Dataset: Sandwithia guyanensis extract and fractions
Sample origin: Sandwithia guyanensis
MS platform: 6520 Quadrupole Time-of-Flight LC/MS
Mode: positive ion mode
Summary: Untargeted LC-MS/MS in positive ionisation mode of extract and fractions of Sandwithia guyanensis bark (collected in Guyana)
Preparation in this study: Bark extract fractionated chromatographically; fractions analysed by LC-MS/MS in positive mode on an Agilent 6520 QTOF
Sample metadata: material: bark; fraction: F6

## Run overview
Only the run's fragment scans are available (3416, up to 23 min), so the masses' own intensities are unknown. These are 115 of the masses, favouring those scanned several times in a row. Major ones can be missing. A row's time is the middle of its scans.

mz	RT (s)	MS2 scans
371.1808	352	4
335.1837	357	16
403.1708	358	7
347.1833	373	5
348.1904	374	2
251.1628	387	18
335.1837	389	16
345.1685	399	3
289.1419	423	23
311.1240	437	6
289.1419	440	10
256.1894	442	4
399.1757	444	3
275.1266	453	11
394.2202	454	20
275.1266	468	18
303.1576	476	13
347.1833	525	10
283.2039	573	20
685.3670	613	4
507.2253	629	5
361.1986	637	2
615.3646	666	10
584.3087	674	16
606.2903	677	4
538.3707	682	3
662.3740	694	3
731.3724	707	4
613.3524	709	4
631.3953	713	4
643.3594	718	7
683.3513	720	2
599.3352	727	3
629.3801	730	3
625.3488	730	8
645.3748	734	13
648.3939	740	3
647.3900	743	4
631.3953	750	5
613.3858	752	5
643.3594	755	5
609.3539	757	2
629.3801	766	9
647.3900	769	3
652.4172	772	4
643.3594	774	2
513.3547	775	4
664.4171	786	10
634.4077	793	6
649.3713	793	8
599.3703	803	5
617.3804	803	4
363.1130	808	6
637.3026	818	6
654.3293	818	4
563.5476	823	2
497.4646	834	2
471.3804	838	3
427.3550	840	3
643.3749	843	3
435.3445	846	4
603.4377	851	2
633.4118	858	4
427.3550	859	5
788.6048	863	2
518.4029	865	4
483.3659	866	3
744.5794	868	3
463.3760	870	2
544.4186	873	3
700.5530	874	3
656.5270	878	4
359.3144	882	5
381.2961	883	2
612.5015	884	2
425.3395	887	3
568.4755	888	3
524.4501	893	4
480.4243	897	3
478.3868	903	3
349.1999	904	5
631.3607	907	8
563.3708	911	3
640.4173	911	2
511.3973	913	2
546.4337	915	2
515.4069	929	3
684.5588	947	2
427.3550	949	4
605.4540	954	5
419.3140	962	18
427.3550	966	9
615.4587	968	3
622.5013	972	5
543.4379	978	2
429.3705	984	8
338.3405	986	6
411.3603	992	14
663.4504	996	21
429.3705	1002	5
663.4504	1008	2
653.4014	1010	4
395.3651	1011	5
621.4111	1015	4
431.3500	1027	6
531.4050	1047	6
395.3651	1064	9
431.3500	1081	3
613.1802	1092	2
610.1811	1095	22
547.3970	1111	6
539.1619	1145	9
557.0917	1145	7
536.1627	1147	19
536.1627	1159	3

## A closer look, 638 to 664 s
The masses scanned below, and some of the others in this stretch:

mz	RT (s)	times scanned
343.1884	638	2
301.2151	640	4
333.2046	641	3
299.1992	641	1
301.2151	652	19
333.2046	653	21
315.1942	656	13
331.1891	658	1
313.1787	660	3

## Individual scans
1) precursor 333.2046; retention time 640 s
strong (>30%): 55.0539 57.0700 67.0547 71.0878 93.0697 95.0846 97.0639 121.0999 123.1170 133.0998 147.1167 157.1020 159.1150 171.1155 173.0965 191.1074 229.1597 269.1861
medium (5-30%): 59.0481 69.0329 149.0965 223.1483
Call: Ion C20H29O4+, likely [M+H]+ of C20H28O4; structure open.
Peaks: 55.0539 C4H7+ | 57.0700 C4H9+ | 67.0547 C5H7+ | 69.0329 C4H5O+ | 93.0697 C7H9+ | 95.0846 C7H11+ | 97.0639 C6H9O+ | 123.1170 C9H15+ | 147.1167 C11H15+ | 149.0965 C10H13O+ | 157.1020 C12H13+ | 173.0965 C12H13O+ | 191.1074 C12H15O2+ | 223.1483 C17H19+ | 229.1597 C16H21O+

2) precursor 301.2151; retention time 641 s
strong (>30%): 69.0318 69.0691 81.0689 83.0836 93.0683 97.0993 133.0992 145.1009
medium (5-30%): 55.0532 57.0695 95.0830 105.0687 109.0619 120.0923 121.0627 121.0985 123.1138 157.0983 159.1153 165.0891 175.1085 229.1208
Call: Composition C20H29O2+; not identified further. Much of the strong signal is not assigned to this ion.

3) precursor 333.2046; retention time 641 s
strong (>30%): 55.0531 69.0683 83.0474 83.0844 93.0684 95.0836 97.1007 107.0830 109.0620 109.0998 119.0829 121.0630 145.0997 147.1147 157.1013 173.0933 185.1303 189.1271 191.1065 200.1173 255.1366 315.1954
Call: Composition C20H29O4+; not identified further. Much of the strong signal is not assigned to this ion.

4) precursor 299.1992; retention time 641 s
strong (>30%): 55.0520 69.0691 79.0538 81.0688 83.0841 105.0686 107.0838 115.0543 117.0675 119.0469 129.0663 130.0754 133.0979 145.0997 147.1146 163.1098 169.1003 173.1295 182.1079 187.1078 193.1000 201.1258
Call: Composition C20H27O2+; not identified further. Much of the strong signal is not assigned to this ion.

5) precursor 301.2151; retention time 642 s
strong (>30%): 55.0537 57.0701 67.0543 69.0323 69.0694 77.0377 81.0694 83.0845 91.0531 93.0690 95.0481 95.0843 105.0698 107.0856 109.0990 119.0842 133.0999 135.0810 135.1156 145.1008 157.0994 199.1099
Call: Composition C20H29O2+; not identified further.

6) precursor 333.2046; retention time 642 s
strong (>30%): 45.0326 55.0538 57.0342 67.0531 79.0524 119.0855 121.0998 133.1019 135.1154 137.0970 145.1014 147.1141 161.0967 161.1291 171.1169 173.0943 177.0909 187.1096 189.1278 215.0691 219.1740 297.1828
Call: Composition C20H29O4+; not identified further.

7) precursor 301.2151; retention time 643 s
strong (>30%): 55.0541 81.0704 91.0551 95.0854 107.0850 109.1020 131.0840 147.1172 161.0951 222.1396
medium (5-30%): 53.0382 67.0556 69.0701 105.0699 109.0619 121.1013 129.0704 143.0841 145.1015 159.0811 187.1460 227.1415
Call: Ion C20H29O2+, likely [M+H]+ of C20H28O2; structure open.
Peaks: 53.0382 C4H5+ | 55.0541 C4H7+ | 69.0701 C5H9+ | 81.0704 C6H9+ | 91.0551 C7H7+ | 95.0854 C7H11+ | 105.0699 C8H9+ | 107.0850 C8H11+ | 109.1020 C8H13+ | 129.0704 C10H9+ | 145.1015 C11H13+ | 147.1172 C11H15+ | 159.0811 C11H11O+ | 222.1396 C17H18+•

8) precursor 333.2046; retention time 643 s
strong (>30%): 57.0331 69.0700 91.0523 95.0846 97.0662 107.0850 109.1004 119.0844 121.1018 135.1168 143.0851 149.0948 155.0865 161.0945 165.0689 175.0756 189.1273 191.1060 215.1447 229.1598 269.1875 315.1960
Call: Composition C20H29O4+; not identified further.
Peaks: 57.0331 C3H5O+ | 69.0700 C5H9+ | 95.0846 C7H11+ | 107.0850 C8H11+ | 109.1004 C8H13+ | 135.1168 C10H15+ | 143.0851 C11H11+ | 155.0865 C12H11+ | 175.0756 C11H11O2+ | 189.1273 C13H17O+ | 191.1060 C12H15O2+ | 229.1598 C16H21O+ | 315.1960 C20H27O3+ (H2O lost)

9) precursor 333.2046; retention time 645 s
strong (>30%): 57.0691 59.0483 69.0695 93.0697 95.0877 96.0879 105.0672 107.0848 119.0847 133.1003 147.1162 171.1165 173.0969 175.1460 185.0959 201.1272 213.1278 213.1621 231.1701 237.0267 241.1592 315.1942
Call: Ion C20H29O4+, likely [M+H]+ of C20H28O4; structure open.
Possible structures for C20H28O4 [M+H]+ (probability): Dehydroandrographolide, C=C1CCC2C(C)(CO)C(O)CCC2(C)C1CC=C1C=COC1=O 10% | not listed 90%
Peaks: 57.0691 C4H9+ | 59.0483 C3H7O+ | 69.0695 C5H9+ | 93.0697 C7H9+ | 107.0848 C8H11+ | 119.0847 C9H11+ | 133.1003 C10H13+ | 147.1162 C11H15+ | 171.1165 C13H15+ | 173.0969 C12H13O+ | 185.0959 C13H13O+ | 201.1272 C14H17O+ | 213.1278 C15H17O+ | 241.1592 C17H21O+ (C3H8O3 lost) | 315.1942 C20H27O3+ (H2O lost)

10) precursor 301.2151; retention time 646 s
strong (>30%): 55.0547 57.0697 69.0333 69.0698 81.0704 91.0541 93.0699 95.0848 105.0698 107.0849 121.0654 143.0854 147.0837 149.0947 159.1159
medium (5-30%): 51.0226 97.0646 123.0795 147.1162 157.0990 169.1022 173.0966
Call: Ion C20H29O2+, likely [M+H]+ of C20H28O2; structure open.
Possible structures for C20H28O2 [M+H]+ (probability): Etynodiol, C#CC1(O)CCC2C3CCC4=CC(O)CCC4C3CCC21C 12% | CC(C)(O)c1ccc2c(c1)CCC1C(C)(C)C(=O)CCC21C 6% | Villosin, C=C1CCC2C(C)(C)CCCC2(C)C1C=CC1=CCOC1=O 4% | Yunnancoronarin A, C=C1CC(O)C2C(C)(C)CCCC2(C)C1C=Cc1ccoc1 3% | not listed 75%
Peaks: 51.0226 C4H3+ | 55.0547 C4H7+ | 57.0697 C4H9+ | 69.0333 C4H5O+ | 69.0698 C5H9+ | 81.0704 C6H9+ | 91.0541 C7H7+ | 93.0699 C7H9+ | 95.0848 C7H11+ | 97.0646 C6H9O+ | 105.0698 C8H9+ | 107.0849 C8H11+ | 121.0654 C8H9O+ | 123.0795 C8H11O+ | 143.0854 C11H11+ | 147.1162 C11H15+ | 159.1159 C12H15+ | 169.1022 C13H13+ | 173.0966 C12H13O+

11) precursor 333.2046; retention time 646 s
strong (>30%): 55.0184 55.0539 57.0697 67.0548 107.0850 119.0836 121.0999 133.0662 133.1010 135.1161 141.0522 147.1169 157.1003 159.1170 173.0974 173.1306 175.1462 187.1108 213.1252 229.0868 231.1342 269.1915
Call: Composition C20H29O4+; not identified further.

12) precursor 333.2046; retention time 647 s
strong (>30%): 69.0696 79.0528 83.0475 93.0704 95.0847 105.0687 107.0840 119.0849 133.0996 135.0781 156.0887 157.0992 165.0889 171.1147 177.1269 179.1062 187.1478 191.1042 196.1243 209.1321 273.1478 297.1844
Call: Ion C20H29O4+, likely [M+H]+ of C20H28O4; structure open.

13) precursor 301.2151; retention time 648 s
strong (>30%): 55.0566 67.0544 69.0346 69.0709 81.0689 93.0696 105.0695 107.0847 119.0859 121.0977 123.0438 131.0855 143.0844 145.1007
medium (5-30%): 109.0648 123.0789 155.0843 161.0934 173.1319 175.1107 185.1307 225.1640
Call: Composition C20H29O2+; not identified further.
Peaks: 67.0544 C5H7+ | 93.0696 C7H9+ | 105.0695 C8H9+ | 107.0847 C8H11+ | 109.0648 C7H9O+ | 119.0859 C9H11+ | 123.0438 C7H7O2+ | 131.0855 C10H11+ | 145.1007 C11H13+ | 173.1319 C13H17+ | 225.1640 C17H21+ (C3H8O2 lost)

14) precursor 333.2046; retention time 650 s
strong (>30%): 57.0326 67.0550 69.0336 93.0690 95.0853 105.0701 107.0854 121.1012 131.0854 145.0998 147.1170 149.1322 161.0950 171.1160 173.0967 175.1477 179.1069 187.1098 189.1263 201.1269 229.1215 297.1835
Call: Ion C20H29O4+, likely [M+H]+ of C20H28O4; structure open.
Possible structures for C20H28O4 [M+H]+ (probability): Marrubiin, CC1CC2OC(=O)C3(C)CCCC(C)(C23)C1(O)CCc1ccoc1 16% | CC1=C(C=O)CC2C1(C)CCC(C)C2(C)CCC1=CC(=O)OC1O 3% | CC1CCC2C3(C)CCCC2(OC3=O)C1(C)CCC1=CC(=O)OC1 3% | not listed 78%
Peaks: 57.0326 C3H5O+ | 67.0550 C5H7+ | 69.0336 C4H5O+ | 93.0690 C7H9+ | 95.0853 C7H11+ | 105.0701 C8H9+ | 107.0854 C8H11+ | 131.0854 C10H11+ | 147.1170 C11H15+ | 149.1322 C11H17+ | 171.1160 C13H15+ | 173.0967 C12H13O+ | 175.1477 C13H19+ | 179.1069 C11H15O2+ | 201.1269 C14H17O+ | 229.1215 C15H17O2+

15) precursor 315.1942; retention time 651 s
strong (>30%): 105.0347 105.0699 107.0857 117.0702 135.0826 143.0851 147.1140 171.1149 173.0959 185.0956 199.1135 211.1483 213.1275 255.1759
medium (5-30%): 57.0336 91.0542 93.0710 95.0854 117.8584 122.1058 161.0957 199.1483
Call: Composition C20H27O3+; not identified further.
Peaks: 57.0336 C3H5O+ | 91.0542 C7H7+ | 95.0854 C7H11+ | 105.0699 C8H9+ | 107.0857 C8H11+ | 117.0702 C9H9+ | 143.0851 C11H11+ | 161.0957 C11H13O+ | 173.0959 C12H13O+ | 185.0956 C13H13O+ | 199.1483 C15H19+ | 211.1483 C16H19+ | 213.1275 C15H17O+

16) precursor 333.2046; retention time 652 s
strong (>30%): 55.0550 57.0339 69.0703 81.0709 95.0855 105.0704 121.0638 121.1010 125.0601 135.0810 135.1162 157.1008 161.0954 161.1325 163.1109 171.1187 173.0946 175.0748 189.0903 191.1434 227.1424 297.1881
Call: Composition C20H29O4+; not identified further.
Peaks: 55.0550 C4H7+ | 57.0339 C3H5O+ | 69.0703 C5H9+ | 81.0709 C6H9+ | 95.0855 C7H11+ | 105.0704 C8H9+ | 125.0601 C7H9O2+ | 135.0810 C9H11O+ | 135.1162 C10H15+ | 157.1008 C12H13+ | 161.0954 C11H13O+ | 161.1325 C12H17+ | 163.1109 C11H15O+ | 175.0748 C11H11O2+ | 189.0903 C12H13O2+ | 191.1434 C13H19O+ | 227.1424 C16H19O+

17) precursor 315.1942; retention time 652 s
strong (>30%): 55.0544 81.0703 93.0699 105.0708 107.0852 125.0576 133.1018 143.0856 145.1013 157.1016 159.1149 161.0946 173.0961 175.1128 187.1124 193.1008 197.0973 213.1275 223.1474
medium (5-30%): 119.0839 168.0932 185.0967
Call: Composition C20H27O3+; not identified further.
Peaks: 55.0544 C4H7+ | 81.0703 C6H9+ | 93.0699 C7H9+ | 105.0708 C8H9+ | 107.0852 C8H11+ | 133.1018 C10H13+ | 143.0856 C11H11+ | 145.1013 C11H13+ | 157.1016 C12H13+ | 168.0932 C13H12+• | 173.0961 C12H13O+ | 175.1128 C12H15O+ | 185.0967 C13H13O+ | 187.1124 C13H15O+ | 213.1275 C15H17O+ | 223.1474 C17H19+ (C3H8O3 lost)

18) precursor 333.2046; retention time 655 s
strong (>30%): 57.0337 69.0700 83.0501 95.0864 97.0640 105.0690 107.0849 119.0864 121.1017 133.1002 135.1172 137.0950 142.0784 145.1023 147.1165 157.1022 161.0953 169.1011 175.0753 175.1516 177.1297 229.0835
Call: Ion C20H29O4+, likely [M+H]+ of C20H28O4; structure open.
Peaks: 57.0337 C3H5O+ | 69.0700 C5H9+ | 83.0501 C5H7O+ | 95.0864 C7H11+ | 97.0640 C6H9O+ | 105.0690 C8H9+ | 107.0849 C8H11+ | 119.0864 C9H11+ | 135.1172 C10H15+ | 142.0784 C11H10+• | 147.1165 C11H15+ | 157.1022 C12H13+ | 161.0953 C11H13O+ | 169.1011 C13H13+ | 175.0753 C11H11O2+

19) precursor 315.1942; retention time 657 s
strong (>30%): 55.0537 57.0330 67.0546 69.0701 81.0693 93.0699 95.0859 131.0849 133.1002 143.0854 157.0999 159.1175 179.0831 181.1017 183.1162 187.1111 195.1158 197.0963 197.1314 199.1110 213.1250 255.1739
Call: Composition C20H27O3+; not identified further.
Peaks: 55.0537 C4H7+ | 57.0330 C3H5O+ | 67.0546 C5H7+ | 69.0701 C5H9+ | 81.0693 C6H9+ | 93.0699 C7H9+ | 95.0859 C7H11+ | 131.0849 C10H11+ | 143.0854 C11H11+ | 159.1175 C12H15+ | 181.1017 C14H13+ | 183.1162 C14H15+ | 187.1111 C13H15O+ | 197.0963 C14H13O+ | 199.1110 C14H15O+ | 255.1739 C18H23O+ (C2H4O2 lost)

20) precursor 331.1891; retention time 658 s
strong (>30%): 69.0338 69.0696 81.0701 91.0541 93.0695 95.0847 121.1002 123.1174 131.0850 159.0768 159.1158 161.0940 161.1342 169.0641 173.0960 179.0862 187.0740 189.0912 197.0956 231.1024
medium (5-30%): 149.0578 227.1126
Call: Composition C20H27O4+; not identified further.
Peaks: 69.0338 C4H5O+ | 69.0696 C5H9+ | 81.0701 C6H9+ | 91.0541 C7H7+ | 93.0695 C7H9+ | 95.0847 C7H11+ | 123.1174 C9H15+ | 131.0850 C10H11+ | 169.0641 C12H9O+ | 173.0960 C12H13O+ | 179.0862 C14H11+ | 189.0912 C12H13O2+ | 197.0956 C14H13O+ | 231.1024 C14H15O3+

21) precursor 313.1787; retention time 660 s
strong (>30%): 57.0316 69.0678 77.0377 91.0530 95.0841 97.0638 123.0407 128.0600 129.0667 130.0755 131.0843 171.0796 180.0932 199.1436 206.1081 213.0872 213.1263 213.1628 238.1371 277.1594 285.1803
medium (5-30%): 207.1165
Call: Best ion formula, uncertain: C20H25O3+.

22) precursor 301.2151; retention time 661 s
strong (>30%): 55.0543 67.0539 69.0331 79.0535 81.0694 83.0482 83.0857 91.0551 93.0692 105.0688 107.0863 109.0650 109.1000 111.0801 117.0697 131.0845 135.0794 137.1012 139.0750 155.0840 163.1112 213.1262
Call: Composition C20H29O2+; not identified further.
Possible structures for C20H28O2 [M+H]+ (probability): Norgesterone, C=CC1(O)CCC2C3CCC4=C(CCC(=O)C4)C3CCC21C 9% | Norvinisterone, C=CC1(O)CCC2C3CCC4=CC(=O)CCC4C3CCC21C 7% | C=CC1CC2C3CCC4=CC(=O)CCC4C3CCC2(C)C1O 7% | not listed 77%
Peaks: 55.0543 C4H7+ | 67.0539 C5H7+ | 69.0331 C4H5O+ | 79.0535 C6H7+ | 81.0694 C6H9+ | 83.0857 C6H11+ | 91.0551 C7H7+ | 93.0692 C7H9+ | 107.0863 C8H11+ | 109.0650 C7H9O+ | 111.0801 C7H11O+ | 117.0697 C9H9+ | 139.0750 C8H11O2+ | 163.1112 C11H15O+

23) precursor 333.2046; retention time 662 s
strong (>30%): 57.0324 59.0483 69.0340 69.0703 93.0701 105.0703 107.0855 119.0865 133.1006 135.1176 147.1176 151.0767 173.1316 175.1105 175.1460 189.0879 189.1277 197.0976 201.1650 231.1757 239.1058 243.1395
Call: Composition C20H29O4+; not identified further.
Peaks: 59.0483 C3H7O+ | 69.0340 C4H5O+ | 69.0703 C5H9+ | 93.0701 C7H9+ | 105.0703 C8H9+ | 107.0855 C8H11+ | 119.0865 C9H11+ | 133.1006 C10H13+ | 135.1176 C10H15+ | 147.1176 C11H15+ | 173.1316 C13H17+ | 189.1277 C13H17O+

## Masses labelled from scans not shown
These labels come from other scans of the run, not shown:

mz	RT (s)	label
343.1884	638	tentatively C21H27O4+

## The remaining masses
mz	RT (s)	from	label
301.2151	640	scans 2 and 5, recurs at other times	probably C20H29O2+ (the spectrum may be mixed) (perhaps background, or a peak's tail)
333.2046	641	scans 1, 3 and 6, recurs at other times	probably C20H28O4 [M+H]+ (perhaps background, or a peak's tail)
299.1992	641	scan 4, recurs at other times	probably C20H27O2+ (the spectrum may be mixed) (perhaps background, or a peak's tail)
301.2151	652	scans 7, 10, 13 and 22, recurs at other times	probably C20H28O2 [M+H]+ (perhaps background, or a peak's tail)
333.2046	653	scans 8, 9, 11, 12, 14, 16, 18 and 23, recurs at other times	probably C20H28O4 [M+H]+ (perhaps background, or a peak's tail)
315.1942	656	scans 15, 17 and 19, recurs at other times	C20H27O3+ (perhaps background, or a peak's tail)
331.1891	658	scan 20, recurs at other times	C20H27O4+ (perhaps background, or a peak's tail)
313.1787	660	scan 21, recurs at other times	tentatively C20H25O3+ (perhaps background, or a peak's tail)